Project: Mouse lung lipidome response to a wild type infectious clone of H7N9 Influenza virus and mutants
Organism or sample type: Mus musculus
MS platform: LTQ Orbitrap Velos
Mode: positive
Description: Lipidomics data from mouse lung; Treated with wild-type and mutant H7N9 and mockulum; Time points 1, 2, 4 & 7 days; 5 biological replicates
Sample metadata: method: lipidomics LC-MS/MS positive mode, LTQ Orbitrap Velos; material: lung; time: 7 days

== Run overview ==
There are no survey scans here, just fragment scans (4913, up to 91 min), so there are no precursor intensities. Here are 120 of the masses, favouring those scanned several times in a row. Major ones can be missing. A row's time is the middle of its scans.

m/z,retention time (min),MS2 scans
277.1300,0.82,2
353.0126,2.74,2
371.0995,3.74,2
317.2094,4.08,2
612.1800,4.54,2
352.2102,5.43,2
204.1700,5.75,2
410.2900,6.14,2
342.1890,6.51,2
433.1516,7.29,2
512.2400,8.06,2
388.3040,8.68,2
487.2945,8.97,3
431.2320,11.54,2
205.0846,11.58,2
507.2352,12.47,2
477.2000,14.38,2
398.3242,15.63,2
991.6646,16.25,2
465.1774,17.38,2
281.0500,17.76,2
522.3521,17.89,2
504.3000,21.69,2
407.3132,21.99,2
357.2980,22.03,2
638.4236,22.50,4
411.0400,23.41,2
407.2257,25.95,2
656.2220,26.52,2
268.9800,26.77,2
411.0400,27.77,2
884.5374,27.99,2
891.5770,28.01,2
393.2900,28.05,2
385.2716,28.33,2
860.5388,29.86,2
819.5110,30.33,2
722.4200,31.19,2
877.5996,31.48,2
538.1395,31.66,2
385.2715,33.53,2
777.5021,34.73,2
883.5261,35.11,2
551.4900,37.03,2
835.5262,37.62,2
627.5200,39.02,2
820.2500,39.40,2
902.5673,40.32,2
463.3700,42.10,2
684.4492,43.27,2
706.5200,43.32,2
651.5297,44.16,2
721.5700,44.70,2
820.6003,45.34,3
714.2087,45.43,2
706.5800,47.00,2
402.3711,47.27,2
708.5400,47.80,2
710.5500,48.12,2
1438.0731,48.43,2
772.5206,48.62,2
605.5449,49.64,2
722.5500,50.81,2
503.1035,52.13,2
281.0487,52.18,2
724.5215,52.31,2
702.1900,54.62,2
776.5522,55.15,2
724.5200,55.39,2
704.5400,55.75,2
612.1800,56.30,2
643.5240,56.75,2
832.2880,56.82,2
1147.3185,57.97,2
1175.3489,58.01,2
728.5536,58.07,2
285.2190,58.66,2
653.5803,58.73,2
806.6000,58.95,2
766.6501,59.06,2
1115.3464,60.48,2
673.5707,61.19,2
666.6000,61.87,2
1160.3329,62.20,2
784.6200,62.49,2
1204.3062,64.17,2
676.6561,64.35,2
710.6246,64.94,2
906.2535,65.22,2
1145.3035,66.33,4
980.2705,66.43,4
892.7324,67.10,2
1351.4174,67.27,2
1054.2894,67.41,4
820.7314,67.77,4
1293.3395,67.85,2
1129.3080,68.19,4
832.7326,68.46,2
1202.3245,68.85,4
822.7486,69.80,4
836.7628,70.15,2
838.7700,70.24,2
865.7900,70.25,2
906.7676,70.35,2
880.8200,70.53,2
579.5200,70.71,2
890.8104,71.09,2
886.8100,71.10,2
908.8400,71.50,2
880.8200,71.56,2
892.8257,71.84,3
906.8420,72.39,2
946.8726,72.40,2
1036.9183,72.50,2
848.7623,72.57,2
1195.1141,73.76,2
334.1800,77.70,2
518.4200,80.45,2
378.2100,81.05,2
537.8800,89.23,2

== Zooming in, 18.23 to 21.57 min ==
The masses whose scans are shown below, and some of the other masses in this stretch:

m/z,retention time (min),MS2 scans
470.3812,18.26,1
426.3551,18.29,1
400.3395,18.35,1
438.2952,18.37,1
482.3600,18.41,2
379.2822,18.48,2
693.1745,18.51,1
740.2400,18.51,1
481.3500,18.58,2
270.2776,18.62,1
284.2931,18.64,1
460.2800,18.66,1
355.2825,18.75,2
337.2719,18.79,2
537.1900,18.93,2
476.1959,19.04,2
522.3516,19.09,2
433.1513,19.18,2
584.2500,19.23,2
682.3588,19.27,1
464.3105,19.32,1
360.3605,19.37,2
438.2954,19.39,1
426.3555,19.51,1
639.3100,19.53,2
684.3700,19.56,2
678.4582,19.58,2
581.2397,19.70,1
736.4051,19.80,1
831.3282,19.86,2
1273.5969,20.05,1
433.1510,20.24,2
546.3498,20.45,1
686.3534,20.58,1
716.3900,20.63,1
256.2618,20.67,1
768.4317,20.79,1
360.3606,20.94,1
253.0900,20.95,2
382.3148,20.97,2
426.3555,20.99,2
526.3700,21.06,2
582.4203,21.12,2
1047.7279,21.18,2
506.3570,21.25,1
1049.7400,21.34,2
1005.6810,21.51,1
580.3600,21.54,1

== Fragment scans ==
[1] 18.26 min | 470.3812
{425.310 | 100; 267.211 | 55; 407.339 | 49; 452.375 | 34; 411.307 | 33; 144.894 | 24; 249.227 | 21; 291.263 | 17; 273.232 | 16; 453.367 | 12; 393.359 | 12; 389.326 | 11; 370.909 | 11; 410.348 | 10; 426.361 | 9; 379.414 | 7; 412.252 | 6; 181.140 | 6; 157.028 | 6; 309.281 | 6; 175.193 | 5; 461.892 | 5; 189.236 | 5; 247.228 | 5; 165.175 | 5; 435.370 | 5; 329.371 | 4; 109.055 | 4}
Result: Ion formula probably C27H52NO5+.

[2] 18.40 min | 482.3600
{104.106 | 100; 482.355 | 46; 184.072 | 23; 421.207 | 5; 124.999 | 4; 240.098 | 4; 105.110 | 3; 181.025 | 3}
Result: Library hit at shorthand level: LPC O-16:0 | C24H52NO6P | [M+H]+. Ambiguous: PC O-16:0 fits too. (ether lysophosphatidylcholine).
Fragment ions: 104.106 = C5H14NO+; 124.999 = C2H6O4P+; 181.025 = C5H10O5P+; 184.072 = C5H15NO4P+; 240.098 = C8H19NO5P+; 482.355 = C24H53NO6P+ (precursor)

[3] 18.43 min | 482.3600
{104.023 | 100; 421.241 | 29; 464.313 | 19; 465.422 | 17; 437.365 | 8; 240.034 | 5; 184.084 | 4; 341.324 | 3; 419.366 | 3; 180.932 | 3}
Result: Composition C24H53NO6P+; not identified further. A better scan would help confirm this.

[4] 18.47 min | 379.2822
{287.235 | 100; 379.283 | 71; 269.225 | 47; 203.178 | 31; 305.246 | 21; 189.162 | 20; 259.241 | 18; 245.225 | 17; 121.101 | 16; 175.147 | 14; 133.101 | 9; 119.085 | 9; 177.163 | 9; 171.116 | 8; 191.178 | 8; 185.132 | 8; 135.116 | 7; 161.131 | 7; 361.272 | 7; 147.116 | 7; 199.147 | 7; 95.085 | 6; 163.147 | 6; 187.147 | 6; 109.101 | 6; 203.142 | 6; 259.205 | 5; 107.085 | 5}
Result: Ion C23H39O4+, likely [M+H]+ of C23H38O4; structure open. Class: Glycerolipids.
Fragment ions: 95.085 = C7H11+; 107.085 = C8H11+; 109.101 = C8H13+; 119.085 = C9H11+; 121.101 = C9H13+; 133.101 = C10H13+; 135.116 = C10H15+; 147.116 = C11H15+; 161.131 = C12H17+; 163.147 = C12H19+; 171.116 = C13H15+; 175.147 = C13H19+; 177.163 = C13H21+; 185.132 = C14H17+; 187.147 = C14H19+ loss of C9H20O4; 189.162 = C14H21+ loss of C9H18O4; 191.178 = C14H23+ loss of C9H16O4; 199.147 = C15H19+; 203.142 = C14H19O+ loss of C9H20O3; 203.178 = C15H23+ loss of C8H16O4; 245.225 = C18H29+ loss of C5H10O4; 259.205 = C18H27O+ loss of C5H12O3; 259.241 = C19H31+ loss of C4H8O4; 269.225 = C20H29+; 287.235 = C20H31O+ loss of C3H8O3; 305.246 = C20H33O2+ loss of C3H6O2; 361.272 = C23H37O3+ loss of H2O; 379.283 = C23H39O4+ (precursor)

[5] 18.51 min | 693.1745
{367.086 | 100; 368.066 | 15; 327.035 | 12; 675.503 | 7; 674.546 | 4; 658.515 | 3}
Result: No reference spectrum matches. Ranked ion formulas (unconfirmed): C28H38O18P+ 0.20.

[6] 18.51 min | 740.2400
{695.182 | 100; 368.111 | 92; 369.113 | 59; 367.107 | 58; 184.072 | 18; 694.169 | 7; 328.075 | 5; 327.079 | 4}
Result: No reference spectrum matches. Ranked ion formulas (unconfirmed): C39H38N3O12+ 0.08. Neutral losses: C2H7N to 695.182.

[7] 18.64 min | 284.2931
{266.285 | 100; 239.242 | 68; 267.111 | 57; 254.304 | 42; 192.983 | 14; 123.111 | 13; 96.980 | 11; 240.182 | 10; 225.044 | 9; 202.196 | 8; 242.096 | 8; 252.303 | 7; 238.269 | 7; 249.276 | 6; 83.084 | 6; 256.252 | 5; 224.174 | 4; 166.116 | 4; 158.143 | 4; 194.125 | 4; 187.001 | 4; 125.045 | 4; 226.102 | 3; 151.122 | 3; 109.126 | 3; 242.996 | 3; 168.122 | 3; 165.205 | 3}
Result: Ion formula probably C18H38NO+. Some main peaks are unassigned, so the spectrum may be mixed.

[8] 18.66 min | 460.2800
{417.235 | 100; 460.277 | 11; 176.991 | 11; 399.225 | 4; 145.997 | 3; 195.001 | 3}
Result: A weak lead: LPE O-16:1, C21H44NO6P, [M+Na]+.
Fragment ions: 176.991 = C3H7NaO5P+; 399.225 = C19H37NaO5P+ loss of C2H7NO; 417.235 = C19H39NaO6P+ loss of C2H5N; 460.277 = C21H44NNaO6P+ (precursor)

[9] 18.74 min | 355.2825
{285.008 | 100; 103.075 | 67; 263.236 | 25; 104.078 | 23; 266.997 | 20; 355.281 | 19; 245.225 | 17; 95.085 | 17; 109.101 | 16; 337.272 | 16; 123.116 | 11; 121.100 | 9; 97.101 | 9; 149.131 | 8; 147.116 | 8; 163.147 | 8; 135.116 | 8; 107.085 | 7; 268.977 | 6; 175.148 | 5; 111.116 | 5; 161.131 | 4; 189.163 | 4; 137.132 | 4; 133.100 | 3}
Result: Ion formula probably C21H39O4+.
Fragment ions: 95.085 = C7H11+; 97.101 = C7H13+; 103.075 = C5H11O2+; 107.085 = C8H11+; 109.101 = C8H13+; 111.116 = C8H15+; 121.100 = C9H13+; 123.116 = C9H15+; 135.116 = C10H15+; 147.116 = C11H15+; 149.131 = C11H17+; 161.131 = C12H17+; 163.147 = C12H19+ loss of C9H20O4; 175.148 = C13H19+; 245.225 = C18H29+; 263.236 = C18H31O+ loss of C3H8O3; 337.272 = C21H37O3+ loss of H2O; 355.281 = C21H39O4+ (precursor)

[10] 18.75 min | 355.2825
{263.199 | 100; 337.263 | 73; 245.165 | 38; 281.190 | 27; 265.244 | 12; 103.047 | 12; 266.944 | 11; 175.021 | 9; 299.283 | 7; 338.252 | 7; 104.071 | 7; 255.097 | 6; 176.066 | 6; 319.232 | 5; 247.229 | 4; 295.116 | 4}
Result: Ion formula probably C21H39O4+. Another ion of the same compound would help confirm this. Some main peaks are unassigned, so the spectrum may be mixed.

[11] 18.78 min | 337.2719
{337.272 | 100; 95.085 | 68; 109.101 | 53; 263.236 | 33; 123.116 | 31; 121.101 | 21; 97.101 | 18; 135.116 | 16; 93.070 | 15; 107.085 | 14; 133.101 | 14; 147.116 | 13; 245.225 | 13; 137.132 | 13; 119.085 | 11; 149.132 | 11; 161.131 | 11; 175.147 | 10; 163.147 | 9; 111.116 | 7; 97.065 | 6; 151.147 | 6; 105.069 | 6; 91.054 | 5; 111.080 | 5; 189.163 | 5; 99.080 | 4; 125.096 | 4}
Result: Composition C21H37O3+; not identified further.
Fragment ions: 91.054 = C7H7+; 93.070 = C7H9+; 95.085 = C7H11+; 97.065 = C6H9O+; 97.101 = C7H13+; 99.080 = C6H11O+; 105.069 = C8H9+; 107.085 = C8H11+; 109.101 = C8H13+; 111.080 = C7H11O+; 111.116 = C8H15+; 119.085 = C9H11+; 121.101 = C9H13+; 123.116 = C9H15+; 125.096 = C8H13O+; 133.101 = C10H13+; 135.116 = C10H15+; 137.132 = C10H17+; 147.116 = C11H15+ loss of C10H22O3; 149.132 = C11H17+ loss of C10H20O3; 151.147 = C11H19+ loss of C10H18O3; 161.131 = C12H17+ loss of C9H20O3; 163.147 = C12H19+ loss of C9H18O3; 175.147 = C13H19+ loss of C8H18O3; 189.163 = C14H21+ loss of C7H16O3; 245.225 = C18H29+ loss of C3H8O3; 263.236 = C18H31O+ loss of C3H6O2; 337.272 = C21H37O3+ (precursor)

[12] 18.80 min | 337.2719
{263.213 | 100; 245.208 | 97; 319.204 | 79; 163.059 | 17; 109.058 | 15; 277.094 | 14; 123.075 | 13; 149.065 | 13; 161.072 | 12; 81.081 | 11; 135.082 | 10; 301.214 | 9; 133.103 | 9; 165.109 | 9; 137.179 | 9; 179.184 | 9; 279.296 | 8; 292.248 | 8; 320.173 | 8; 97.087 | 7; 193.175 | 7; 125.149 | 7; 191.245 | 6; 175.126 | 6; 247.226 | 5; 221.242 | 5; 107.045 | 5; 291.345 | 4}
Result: Ion formula probably C21H37O3+. Some main peaks are unassigned, so the spectrum may be mixed.

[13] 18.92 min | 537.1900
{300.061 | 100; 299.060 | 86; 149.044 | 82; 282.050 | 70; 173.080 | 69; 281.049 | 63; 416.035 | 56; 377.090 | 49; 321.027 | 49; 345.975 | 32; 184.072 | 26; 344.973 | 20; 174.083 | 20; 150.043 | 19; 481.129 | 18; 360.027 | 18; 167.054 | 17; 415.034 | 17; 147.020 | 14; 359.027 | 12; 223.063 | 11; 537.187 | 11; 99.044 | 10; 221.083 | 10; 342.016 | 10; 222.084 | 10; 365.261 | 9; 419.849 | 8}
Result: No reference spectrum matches. No confident formula. Neutral losses: C4H8 to 481.129. Low-mass fragments fit 99.044 C5H7O2+.

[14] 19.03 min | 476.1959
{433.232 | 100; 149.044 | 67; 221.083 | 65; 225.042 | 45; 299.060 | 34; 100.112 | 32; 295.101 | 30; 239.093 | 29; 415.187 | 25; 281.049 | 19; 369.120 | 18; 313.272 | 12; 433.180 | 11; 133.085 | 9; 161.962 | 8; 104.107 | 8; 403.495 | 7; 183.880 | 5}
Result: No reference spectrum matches. No confident formula. Low-mass fragments fit 104.107 C5H14NO+, 100.112 C6H14N+.

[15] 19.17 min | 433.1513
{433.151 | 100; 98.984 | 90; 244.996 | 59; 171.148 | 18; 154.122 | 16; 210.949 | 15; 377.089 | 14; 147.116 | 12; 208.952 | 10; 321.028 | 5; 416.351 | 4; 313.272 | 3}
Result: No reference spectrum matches. No confident formula. Neutral losses: C4H8 to 377.089. Low-mass fragments fit 147.116 C11H15+.

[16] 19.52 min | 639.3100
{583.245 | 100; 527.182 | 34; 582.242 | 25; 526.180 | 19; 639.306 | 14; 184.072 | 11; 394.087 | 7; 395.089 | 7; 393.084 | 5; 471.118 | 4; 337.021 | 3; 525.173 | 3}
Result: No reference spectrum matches. No confident formula.

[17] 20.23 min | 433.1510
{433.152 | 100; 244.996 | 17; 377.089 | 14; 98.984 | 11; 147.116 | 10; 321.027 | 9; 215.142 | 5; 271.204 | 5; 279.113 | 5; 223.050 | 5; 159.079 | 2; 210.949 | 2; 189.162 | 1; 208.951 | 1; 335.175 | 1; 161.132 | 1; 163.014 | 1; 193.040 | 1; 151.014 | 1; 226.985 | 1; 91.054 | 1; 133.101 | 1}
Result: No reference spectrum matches. Ranked ion formulas (unconfirmed): C24H27NaO4P+ 0.13. Neutral losses: C4H8 to 377.089. Low-mass fragments fit 161.132 C12H17+, 147.116 C11H15+.

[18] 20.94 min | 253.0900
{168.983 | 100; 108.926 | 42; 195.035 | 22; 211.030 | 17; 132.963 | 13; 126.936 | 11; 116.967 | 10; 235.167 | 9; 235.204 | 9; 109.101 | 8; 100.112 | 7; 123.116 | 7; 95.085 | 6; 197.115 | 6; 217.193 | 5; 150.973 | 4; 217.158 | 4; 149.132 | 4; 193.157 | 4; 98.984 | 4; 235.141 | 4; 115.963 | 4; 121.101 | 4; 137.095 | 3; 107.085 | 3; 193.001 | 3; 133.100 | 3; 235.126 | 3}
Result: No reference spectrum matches. No confident formula. Low-mass fragments fit 123.116 C9H15+, 109.101 C8H13+, 95.085 C7H11+.

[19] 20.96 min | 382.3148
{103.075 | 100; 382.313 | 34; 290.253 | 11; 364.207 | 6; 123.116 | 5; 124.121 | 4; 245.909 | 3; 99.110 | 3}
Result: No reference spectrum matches. No confident formula. Low-mass fragments fit 123.116 C9H15+, 103.075 C5H11O2+.

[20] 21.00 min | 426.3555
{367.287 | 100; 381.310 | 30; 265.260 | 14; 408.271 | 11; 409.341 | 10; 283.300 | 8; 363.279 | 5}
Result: Ion formula probably C25H48NO4+.

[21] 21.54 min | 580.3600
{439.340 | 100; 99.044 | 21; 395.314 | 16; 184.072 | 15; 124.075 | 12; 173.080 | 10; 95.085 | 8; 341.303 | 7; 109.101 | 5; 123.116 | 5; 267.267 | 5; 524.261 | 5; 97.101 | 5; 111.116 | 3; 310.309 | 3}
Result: Composition C28H55NO9P+; not identified further. Class: Glycerophospholipids.
Fragment ions: 95.085 = C7H11+; 97.101 = C7H13+; 99.044 = C5H7O2+; 109.101 = C8H13+; 123.116 = C9H15+; 124.075 = C7H10NO+; 173.080 = C8H13O4+; 184.072 = C5H15NO4P+; 267.267 = C18H35O+; 341.303 = C21H41O3+; 395.314 = C24H43O4+ loss of C4H12NO5P; 439.340 = C26H47O5+ loss of C2H8NO4P

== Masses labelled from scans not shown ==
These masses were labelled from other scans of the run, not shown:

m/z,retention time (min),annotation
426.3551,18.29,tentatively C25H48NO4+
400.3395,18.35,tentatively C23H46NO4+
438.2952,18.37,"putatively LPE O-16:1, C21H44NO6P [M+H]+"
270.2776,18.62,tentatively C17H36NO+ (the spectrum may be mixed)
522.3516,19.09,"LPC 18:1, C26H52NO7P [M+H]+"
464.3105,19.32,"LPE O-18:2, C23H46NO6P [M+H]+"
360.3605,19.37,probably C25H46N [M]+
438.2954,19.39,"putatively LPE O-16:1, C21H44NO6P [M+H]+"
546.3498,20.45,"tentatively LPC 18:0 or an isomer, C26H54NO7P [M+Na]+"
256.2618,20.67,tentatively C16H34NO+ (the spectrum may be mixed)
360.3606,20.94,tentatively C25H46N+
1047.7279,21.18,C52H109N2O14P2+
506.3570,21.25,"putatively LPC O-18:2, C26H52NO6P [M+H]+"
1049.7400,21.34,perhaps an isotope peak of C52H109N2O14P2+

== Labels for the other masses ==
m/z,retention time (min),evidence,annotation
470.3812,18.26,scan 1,tentatively C27H52NO5+
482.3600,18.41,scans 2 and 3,"putatively LPC O-16:0 or an isomer, C24H52NO6P [M+H]+"
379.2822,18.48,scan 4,probably C23H38O4 [M+H]+
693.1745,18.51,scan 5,unlabelled
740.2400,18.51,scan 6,unlabelled
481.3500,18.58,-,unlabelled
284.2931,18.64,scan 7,tentatively C18H38NO+ (the spectrum may be mixed)
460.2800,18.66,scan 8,"tentatively LPE O-16:1, C21H44NO6P [M+Na]+"
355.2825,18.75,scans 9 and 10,tentatively C21H39O4+
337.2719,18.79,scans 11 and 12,C21H37O3+
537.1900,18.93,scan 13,unlabelled
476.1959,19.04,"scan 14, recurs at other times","unlabelled (perhaps background, or a peak's tail)"
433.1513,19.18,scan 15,unlabelled
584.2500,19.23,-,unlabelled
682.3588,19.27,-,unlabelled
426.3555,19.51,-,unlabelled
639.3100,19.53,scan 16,unlabelled
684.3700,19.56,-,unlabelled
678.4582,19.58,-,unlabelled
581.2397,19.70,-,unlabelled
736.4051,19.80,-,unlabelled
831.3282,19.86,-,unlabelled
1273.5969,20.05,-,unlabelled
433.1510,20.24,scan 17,unlabelled
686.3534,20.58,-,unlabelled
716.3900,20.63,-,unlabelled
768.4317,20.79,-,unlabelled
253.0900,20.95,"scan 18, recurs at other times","unlabelled (perhaps background, or a peak's tail)"
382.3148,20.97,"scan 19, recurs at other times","unlabelled (perhaps background, or a peak's tail)"
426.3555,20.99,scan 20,tentatively C25H48NO4+
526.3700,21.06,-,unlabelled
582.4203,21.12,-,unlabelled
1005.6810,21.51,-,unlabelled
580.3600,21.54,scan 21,C28H55NO9P+